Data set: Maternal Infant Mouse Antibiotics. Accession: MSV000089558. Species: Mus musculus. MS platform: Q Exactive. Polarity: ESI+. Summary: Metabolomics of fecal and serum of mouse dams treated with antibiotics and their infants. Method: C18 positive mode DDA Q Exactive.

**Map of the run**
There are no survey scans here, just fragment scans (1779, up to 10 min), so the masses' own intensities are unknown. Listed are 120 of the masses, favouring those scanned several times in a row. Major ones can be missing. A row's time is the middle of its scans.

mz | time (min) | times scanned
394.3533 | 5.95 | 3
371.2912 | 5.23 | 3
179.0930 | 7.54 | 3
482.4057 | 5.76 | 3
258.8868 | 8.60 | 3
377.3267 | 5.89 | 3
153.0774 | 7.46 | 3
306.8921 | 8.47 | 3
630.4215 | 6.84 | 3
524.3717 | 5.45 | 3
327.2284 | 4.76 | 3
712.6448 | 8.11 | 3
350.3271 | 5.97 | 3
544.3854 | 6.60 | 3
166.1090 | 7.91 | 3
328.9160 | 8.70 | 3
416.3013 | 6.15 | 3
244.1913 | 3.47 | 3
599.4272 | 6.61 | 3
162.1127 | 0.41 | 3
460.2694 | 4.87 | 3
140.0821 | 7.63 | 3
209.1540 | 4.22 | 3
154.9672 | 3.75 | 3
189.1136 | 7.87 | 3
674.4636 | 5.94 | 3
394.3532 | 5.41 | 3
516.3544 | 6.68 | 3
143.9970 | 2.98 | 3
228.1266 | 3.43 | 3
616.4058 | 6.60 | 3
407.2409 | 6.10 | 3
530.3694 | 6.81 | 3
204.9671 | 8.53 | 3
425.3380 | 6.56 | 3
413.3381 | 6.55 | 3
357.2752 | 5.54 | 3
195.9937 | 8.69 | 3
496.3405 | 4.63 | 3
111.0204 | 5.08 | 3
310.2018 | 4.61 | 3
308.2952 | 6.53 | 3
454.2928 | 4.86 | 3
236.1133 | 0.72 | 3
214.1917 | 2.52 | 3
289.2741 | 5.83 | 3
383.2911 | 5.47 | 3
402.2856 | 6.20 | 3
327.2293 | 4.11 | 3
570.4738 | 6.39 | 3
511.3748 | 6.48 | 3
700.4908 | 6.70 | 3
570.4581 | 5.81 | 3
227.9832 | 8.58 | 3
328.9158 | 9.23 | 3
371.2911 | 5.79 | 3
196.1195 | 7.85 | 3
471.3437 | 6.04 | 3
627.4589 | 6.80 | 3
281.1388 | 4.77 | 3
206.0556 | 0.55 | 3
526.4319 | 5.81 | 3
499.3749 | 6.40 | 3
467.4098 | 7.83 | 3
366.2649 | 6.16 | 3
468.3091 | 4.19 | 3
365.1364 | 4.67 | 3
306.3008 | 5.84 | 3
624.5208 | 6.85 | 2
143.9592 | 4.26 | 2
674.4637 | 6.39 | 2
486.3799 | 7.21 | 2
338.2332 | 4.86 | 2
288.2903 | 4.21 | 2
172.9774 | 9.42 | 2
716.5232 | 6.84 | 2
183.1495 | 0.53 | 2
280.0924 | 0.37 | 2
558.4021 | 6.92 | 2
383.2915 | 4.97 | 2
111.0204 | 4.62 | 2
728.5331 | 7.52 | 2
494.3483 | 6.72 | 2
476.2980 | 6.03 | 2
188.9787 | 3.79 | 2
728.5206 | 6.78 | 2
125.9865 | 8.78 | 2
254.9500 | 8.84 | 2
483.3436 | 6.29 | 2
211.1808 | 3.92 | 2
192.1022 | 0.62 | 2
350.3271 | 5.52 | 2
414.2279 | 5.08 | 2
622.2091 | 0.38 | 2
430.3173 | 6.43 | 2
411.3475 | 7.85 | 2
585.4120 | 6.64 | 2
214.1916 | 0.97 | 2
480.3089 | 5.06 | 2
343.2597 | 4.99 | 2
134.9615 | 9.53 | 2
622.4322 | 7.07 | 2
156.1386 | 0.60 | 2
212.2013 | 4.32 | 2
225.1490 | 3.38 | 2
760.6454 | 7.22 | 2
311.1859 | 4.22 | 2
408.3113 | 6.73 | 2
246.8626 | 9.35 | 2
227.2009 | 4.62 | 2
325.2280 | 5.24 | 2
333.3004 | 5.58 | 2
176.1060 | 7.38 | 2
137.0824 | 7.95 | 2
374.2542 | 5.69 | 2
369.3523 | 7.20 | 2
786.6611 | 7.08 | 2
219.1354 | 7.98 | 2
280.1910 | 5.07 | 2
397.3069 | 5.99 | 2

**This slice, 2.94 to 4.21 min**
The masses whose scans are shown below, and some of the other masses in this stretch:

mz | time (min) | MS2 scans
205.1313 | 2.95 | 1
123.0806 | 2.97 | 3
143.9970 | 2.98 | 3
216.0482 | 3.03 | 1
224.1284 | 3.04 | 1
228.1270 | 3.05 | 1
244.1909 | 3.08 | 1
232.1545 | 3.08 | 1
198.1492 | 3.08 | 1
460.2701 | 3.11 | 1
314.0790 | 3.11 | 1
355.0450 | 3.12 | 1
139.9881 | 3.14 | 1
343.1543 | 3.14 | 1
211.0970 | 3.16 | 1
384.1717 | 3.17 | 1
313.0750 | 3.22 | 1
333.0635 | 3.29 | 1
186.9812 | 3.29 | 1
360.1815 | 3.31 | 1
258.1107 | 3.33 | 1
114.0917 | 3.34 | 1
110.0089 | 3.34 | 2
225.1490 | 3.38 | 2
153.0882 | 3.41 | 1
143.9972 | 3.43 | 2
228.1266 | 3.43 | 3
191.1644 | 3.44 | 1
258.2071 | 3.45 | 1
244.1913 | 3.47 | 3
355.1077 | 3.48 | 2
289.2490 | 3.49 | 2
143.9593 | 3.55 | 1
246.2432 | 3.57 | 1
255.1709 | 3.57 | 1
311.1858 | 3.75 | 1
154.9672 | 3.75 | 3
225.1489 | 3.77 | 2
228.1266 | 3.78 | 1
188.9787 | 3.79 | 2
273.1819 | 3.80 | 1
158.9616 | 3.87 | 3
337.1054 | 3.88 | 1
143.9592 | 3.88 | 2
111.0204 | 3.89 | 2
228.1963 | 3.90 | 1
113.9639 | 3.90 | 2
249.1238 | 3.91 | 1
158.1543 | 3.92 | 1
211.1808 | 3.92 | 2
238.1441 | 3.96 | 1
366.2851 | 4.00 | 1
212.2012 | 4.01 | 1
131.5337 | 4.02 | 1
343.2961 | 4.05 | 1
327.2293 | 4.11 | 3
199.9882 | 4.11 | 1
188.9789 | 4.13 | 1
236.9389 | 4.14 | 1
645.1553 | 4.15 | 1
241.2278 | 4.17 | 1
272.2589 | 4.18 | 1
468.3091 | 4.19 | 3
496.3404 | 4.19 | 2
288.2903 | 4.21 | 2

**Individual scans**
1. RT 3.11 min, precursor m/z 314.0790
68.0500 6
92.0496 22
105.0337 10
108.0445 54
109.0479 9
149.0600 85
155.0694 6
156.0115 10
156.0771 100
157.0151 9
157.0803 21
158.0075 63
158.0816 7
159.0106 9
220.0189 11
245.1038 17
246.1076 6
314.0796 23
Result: Small ions: 156.0771 C6H10N3O2+, 108.0445 C6H6NO+, 92.0496 C6H6N+, 68.0500 C4H6N+.

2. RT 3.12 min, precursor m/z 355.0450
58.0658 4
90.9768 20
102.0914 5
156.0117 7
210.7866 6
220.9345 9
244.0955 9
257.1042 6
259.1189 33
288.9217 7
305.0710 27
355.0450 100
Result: Tentative composition C13H16N4O2PS2+. This scan alone may not settle the call.

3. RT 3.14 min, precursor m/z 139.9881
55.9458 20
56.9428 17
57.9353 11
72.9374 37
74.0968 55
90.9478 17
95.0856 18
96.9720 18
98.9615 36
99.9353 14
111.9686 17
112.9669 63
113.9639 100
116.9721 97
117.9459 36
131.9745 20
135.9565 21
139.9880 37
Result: Likely inorganic or metal-containing ion. Confidence 0.80.

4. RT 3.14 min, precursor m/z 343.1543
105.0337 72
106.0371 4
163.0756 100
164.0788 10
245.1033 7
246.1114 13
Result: [M+H]+ of C20H22O5; best candidate, uncertain: Di(propylene glycol) dibenzoate, CC(COCC(C)OC(=O)c1ccccc1)OC(=O)c1ccccc1. Confidence 0.60. Likely class: Benzene and substituted derivatives.
Peak formulas, by exact mass: 163.0756 C10H11O2+; 105.0337 C7H5O+
Possible structures for C20H22O5 [M+H]+ (probability): Di(propylene glycol) dibenzoate, CC(COCC(C)OC(=O)c1ccccc1)OC(=O)c1ccccc1: 60%; 2-(2-benzoyloxypropoxy)propyl benzoate, CC(COC(=O)c1ccccc1)OCC(C)OC(=O)c1ccccc1: 11%; 3-(3-benzoyloxypropoxy)propyl benzoate, O=C(OCCCOCCCOC(=O)c1ccccc1)c1ccccc1: 10%; 2-(1-benzoyloxypropan-2-yloxy)propyl benzoate, CC(COC(=O)c1ccccc1)OC(C)COC(=O)c1ccccc1: 9%; none of these: 10%

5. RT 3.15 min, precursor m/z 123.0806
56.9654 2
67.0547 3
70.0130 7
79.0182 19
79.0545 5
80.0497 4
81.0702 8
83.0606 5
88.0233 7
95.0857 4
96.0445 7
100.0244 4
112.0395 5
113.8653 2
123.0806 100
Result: C8H11O+; most likely C8H10O as [M+H]+. No structure assigned.

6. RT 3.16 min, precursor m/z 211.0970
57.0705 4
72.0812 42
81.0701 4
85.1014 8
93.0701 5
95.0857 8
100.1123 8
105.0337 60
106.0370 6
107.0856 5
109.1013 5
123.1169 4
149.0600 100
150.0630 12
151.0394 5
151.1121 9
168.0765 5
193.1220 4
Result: C11H15O4+; most likely C11H14O4 as [M+H]+. No structure assigned. Confidence 0.81.
Peak formulas, by exact mass: 151.0394 C8H7O3+ (loss of C3H8O); 149.0600 C9H9O2+ (loss of C2H6O2); 123.1169 C9H15+ (loss of C2O4); 109.1013 C8H13+; 107.0856 C8H11+; 105.0337 C7H5O+; 95.0857 C7H11+; 93.0701 C7H9+; 81.0701 C6H9+; 57.0705 C4H9+
Possible structures for C11H14O4 [M+H]+ (probability): 2-(2-Hydroxyethoxy)ethyl benzoate, O=C(OCCOCCO)c1ccccc1: 39%; 2-(methoxymethoxy)ethyl benzoate, COCOCCOC(=O)c1ccccc1: 16%; none of these: 45%

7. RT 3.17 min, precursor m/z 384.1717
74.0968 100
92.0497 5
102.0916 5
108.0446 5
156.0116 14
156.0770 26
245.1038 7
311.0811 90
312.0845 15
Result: Small ions: 156.0770 C6H10N3O2+, 102.0916 C5H12NO+, 74.0968 C4H12N+. Tentative formulas, best first: C24H22N3O2+, score 0.24.

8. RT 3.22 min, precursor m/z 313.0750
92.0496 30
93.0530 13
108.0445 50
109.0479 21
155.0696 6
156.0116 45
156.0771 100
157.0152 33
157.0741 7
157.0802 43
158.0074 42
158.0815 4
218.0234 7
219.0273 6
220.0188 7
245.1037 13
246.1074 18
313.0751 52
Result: Small ions: 156.0771 C6H10N3O2+, 108.0445 C6H6NO+, 92.0496 C6H6N+.

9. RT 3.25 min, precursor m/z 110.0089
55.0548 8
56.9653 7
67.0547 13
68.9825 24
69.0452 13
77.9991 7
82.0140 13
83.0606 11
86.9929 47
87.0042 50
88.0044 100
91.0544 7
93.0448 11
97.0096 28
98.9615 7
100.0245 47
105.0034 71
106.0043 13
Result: Likely magnesium adduct ion: MgC3H4NO2+. This scan alone may not settle the call. Confidence 0.94.

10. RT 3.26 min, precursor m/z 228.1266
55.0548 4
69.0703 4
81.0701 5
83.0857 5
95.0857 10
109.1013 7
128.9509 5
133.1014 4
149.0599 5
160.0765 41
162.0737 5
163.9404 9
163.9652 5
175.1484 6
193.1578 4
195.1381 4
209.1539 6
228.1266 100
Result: Small ions: 133.1014 C10H13+, 109.1013 C8H13+, 95.0857 C7H11+, 83.0857 C6H11+, 81.0701 C6H9+, 69.0703 C5H9+, 55.0548 C4H7+.

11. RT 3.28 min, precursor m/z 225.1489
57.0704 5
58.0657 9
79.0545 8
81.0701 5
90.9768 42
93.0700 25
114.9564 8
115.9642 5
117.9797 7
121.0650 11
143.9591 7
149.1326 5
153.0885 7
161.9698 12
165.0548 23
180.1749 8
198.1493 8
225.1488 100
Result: Tentative composition C13H21O3+.

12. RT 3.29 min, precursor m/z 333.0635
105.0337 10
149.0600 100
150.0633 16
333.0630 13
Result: Tentative formulas, best first: C16H14ClN2O4+, score 0.16.

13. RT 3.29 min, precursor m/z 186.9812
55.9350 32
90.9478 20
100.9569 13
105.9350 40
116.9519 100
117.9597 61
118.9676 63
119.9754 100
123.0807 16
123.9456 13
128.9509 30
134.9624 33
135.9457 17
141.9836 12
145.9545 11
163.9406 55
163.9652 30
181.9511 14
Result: Likely inorganic or metal-containing ion. Confidence 0.80.

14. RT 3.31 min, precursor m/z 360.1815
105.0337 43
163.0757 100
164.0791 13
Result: [M+NH4]+ of C20H22O5; best candidate, uncertain: Di(propylene glycol) dibenzoate, CC(COCC(C)OC(=O)c1ccccc1)OC(=O)c1ccccc1. Confidence 0.63. Likely class: Benzene and substituted derivatives.
Peak formulas, by exact mass: 163.0757 C10H11O2+; 105.0337 C7H5O+
Possible structures for C20H22O5 [M+NH4]+ (probability): Di(propylene glycol) dibenzoate, CC(COCC(C)OC(=O)c1ccccc1)OC(=O)c1ccccc1: 63%; 2-(2-benzoyloxypropoxy)propyl benzoate, CC(COC(=O)c1ccccc1)OCC(C)OC(=O)c1ccccc1: 14%; 2-(1-benzoyloxypropan-2-yloxy)propyl benzoate, CC(COC(=O)c1ccccc1)OC(C)COC(=O)c1ccccc1: 6%; 3-(3-benzoyloxypropoxy)propyl benzoate, O=C(OCCCOCCCOC(=O)c1ccccc1)c1ccccc1: 4%; none of these: 13%

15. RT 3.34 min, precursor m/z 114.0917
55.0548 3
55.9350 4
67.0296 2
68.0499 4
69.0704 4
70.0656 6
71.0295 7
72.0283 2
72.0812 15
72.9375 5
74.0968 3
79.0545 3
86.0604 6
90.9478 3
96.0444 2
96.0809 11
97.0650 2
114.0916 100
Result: C6H12NO+; most likely C6H11NO as [M+H]+. No structure assigned. Confidence 0.84.
Peak formulas, by exact mass: 114.0916 C6H12NO+ (precursor); 97.0650 C6H9O+ (loss of NH3); 96.0809 C6H10N+ (loss of H2O); 86.0604 C4H8NO+ (loss of C2H4); 79.0545 C6H7+ (loss of H2O + NH3); 72.0812 C4H10N+ (loss of C2H2O); 70.0656 C4H8N+ (loss of C2H4O); 69.0704 C5H9+ (loss of CH3NO); 68.0499 C4H6N+ (loss of C2H6O); 55.0548 C4H7+ (loss of C2H5NO)
Possible structures for C6H11NO [M+H]+ (probability): 3-iminohexan-2-one, CCCC(=N)C(C)=O: 8%; 2-Acetylpyrrolidine, CC(=O)C1CCCN1: 5%; 5-iminohexan-2-one, CC(=N)CCC(C)=O: 3%; none of these: 84%

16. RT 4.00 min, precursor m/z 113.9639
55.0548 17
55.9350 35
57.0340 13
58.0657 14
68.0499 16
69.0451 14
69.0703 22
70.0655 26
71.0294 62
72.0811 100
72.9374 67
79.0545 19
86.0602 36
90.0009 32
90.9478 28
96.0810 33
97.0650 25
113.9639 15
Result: Unknown.

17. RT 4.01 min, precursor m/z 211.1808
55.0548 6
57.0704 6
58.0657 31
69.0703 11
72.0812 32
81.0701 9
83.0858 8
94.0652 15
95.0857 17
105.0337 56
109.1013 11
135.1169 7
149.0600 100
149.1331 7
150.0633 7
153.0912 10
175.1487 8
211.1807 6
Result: C12H23N2O+; most likely C12H22N2O as [M+H]+. No structure assigned. Confidence 0.79.
Peak formulas, by exact mass: 211.1807 C12H23N2O+ (precursor); 149.1331 C11H17+ (loss of CH6N2O); 135.1169 C10H15+ (loss of C2H8N2O); 109.1013 C8H13+; 105.0337 C7H5O+; 95.0857 C7H11+; 94.0652 C6H8N+; 83.0858 C6H11+; 81.0701 C6H9+; 72.0812 C4H10N+; 69.0703 C5H9+; 58.0657 C3H8N+; 57.0704 C4H9+; 55.0548 C4H7+

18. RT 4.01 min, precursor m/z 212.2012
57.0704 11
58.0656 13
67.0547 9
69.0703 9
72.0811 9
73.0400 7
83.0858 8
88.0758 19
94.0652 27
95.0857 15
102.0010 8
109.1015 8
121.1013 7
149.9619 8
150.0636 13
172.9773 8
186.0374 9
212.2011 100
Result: Tentative composition C13H26NO+. Confidence 0.53.
Peak formulas, by exact mass: 212.2011 C13H26NO+ (precursor); 109.1015 C8H13+; 95.0857 C7H11+; 83.0858 C6H11+; 69.0703 C5H9+; 67.0547 C5H7+; 57.0704 C4H9+

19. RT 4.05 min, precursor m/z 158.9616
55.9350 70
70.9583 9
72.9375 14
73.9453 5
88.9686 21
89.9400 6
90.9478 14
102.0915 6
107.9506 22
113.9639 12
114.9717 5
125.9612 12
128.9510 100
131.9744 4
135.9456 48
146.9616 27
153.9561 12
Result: Likely salt cluster ion. Confidence 0.80.

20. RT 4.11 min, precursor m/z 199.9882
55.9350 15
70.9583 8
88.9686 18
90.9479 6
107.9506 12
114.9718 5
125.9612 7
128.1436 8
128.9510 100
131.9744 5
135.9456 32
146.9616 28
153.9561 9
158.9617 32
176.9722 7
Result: Likely inorganic or metal-containing ion. Confidence 0.80.

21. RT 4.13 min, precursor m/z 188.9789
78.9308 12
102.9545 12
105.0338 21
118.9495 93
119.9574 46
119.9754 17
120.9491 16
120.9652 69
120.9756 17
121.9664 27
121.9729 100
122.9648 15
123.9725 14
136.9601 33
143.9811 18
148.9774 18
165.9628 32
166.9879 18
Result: Likely inorganic or metal-containing ion. Confidence 0.80.

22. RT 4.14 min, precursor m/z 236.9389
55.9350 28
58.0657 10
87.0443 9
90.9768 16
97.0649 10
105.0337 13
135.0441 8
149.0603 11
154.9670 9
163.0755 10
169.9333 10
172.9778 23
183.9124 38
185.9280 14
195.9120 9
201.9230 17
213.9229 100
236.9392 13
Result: Likely inorganic or metal-containing ion. Confidence 0.80.

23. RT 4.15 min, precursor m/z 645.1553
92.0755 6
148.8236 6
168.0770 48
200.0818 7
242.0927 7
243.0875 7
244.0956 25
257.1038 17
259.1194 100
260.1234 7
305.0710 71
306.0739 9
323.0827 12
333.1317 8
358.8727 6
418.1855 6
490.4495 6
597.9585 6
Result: Tentative composition C26H29N8O8S2+. Confidence 0.86.
Peak formulas, by exact mass: 168.0770 C7H10N3O2+

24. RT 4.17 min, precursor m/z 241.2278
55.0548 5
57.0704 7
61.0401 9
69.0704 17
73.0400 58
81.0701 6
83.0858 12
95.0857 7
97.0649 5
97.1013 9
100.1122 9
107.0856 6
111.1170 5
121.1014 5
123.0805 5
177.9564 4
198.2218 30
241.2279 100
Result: C14H29N2O+; most likely C14H28N2O as [M+H]+. No structure assigned. Confidence 0.86.
Peak formulas, by exact mass: 241.2279 C14H29N2O+ (precursor); 198.2218 C13H28N+ (loss of HNCO); 123.0805 C8H11O+; 121.1014 C9H13+; 111.1170 C8H15+; 107.0856 C8H11+; 100.1122 C6H14N+; 97.1013 C7H13+; 97.0649 C6H9O+; 95.0857 C7H11+; 83.0858 C6H11+; 81.0701 C6H9+; 73.0400 C2H5N2O+; 69.0704 C5H9+; 57.0704 C4H9+; 55.0548 C4H7+
Possible structures for C14H28N2O [M+H]+ (probability): 5,5-dipentyl-1,3-diazinan-2-one, CCCCCC1(CCCCC)CNC(=O)NC1: 8%; 4-undecylimidazolidin-2-one, CCCCCCCCCCCC1CNC(=O)N1: 8%; none of these: 84%

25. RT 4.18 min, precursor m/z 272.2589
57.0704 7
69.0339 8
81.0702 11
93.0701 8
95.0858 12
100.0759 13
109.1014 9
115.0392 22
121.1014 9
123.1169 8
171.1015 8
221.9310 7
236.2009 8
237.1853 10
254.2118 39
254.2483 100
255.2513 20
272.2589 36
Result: C16H34NO2+; most likely C16H33NO2 as [M+H]+. No structure assigned. Confidence 0.72.
Peak formulas, by exact mass: 272.2589 C16H34NO2+ (precursor); 254.2483 C16H32NO+ (loss of H2O); 123.1169 C9H15+; 121.1014 C9H13+; 109.1014 C8H13+; 100.0759 C5H10NO+; 95.0858 C7H11+; 93.0701 C7H9+; 81.0702 C6H9+; 69.0339 C4H5O+; 57.0704 C4H9+
Possible structures for C16H33NO2 [M+H]+ (probability): 9-hydroxyhexadecanamide, CCCCCCCC(O)CCCCCCCC(N)=O: 22%; 3-dehydrohexadecasphinganine, CCCCCCCCCCCCCC(=O)C(N)CO: 8%; none of these: 70%

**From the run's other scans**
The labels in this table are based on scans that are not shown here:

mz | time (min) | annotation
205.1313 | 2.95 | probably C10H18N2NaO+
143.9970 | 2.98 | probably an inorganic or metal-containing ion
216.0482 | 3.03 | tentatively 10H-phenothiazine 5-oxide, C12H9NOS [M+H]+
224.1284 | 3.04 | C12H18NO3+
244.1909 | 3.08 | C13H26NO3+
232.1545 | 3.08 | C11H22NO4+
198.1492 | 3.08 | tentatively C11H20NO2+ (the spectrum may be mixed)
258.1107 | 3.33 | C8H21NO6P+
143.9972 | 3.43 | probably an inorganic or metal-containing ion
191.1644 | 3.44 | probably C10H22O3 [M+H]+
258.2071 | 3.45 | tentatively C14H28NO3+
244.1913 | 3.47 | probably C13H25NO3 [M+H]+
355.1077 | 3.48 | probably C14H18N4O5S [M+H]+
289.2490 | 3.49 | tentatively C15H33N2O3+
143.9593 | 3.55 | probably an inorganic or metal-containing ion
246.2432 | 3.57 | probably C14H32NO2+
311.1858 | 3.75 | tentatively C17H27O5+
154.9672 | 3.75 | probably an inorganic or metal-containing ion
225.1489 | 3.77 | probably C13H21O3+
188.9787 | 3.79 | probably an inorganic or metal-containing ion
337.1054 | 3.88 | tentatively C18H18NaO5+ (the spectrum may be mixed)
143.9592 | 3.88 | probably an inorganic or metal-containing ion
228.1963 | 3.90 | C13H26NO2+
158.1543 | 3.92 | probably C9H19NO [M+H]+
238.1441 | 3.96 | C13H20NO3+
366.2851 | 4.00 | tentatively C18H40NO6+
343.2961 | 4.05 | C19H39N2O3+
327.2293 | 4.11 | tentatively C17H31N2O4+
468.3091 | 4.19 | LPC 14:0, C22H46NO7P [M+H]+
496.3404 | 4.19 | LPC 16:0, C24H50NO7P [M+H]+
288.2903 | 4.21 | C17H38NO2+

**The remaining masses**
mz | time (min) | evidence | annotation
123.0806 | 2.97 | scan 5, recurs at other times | probably C8H10O [M+H]+ (perhaps background, or a peak's tail)
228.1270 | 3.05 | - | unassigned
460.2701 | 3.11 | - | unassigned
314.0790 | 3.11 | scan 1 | unassigned
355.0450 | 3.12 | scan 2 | tentatively C13H16N4O2PS2+
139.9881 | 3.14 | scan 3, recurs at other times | probably an inorganic or metal-containing ion (perhaps background, or a peak's tail)
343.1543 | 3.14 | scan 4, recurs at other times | tentatively Di(propylene glycol) dibenzoate, C20H22O5 [M+H]+, usually a lab contaminant (perhaps background, or a peak's tail)
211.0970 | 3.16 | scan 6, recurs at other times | probably C11H14O4 [M+H]+ (perhaps background, or a peak's tail)
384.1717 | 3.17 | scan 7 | unassigned
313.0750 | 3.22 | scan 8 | unassigned
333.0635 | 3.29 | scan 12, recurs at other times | unassigned (perhaps background, or a peak's tail)
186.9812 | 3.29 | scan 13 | probably an inorganic or metal-containing ion
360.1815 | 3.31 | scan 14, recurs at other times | tentatively Di(propylene glycol) dibenzoate, C20H22O5 [M+NH4]+, usually a lab contaminant (perhaps background, or a peak's tail)
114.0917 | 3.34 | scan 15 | probably C6H11NO [M+H]+
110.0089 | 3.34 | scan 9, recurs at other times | probably a magnesium adduct ion (perhaps background, or a peak's tail)
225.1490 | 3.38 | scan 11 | tentatively C13H21O3+
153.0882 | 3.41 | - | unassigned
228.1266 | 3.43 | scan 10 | unassigned
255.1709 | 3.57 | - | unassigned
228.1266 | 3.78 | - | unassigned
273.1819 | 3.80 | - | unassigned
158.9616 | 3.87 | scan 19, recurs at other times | probably a salt cluster ion (perhaps background, or a peak's tail)
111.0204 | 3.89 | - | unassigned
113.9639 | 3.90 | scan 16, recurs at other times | unassigned (perhaps background, or a peak's tail)
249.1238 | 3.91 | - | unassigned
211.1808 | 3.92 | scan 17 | probably C12H22N2O [M+H]+
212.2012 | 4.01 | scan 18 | tentatively C13H26NO+
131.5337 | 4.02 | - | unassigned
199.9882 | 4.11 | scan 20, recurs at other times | probably an inorganic or metal-containing ion (perhaps background, or a peak's tail)
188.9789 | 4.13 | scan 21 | probably an inorganic or metal-containing ion
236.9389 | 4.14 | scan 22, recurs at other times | probably an inorganic or metal-containing ion (perhaps background, or a peak's tail)
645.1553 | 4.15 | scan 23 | tentatively C26H29N8O8S2+
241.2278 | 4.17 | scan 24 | probably C14H28N2O [M+H]+
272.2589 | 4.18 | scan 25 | probably C16H33NO2 [M+H]+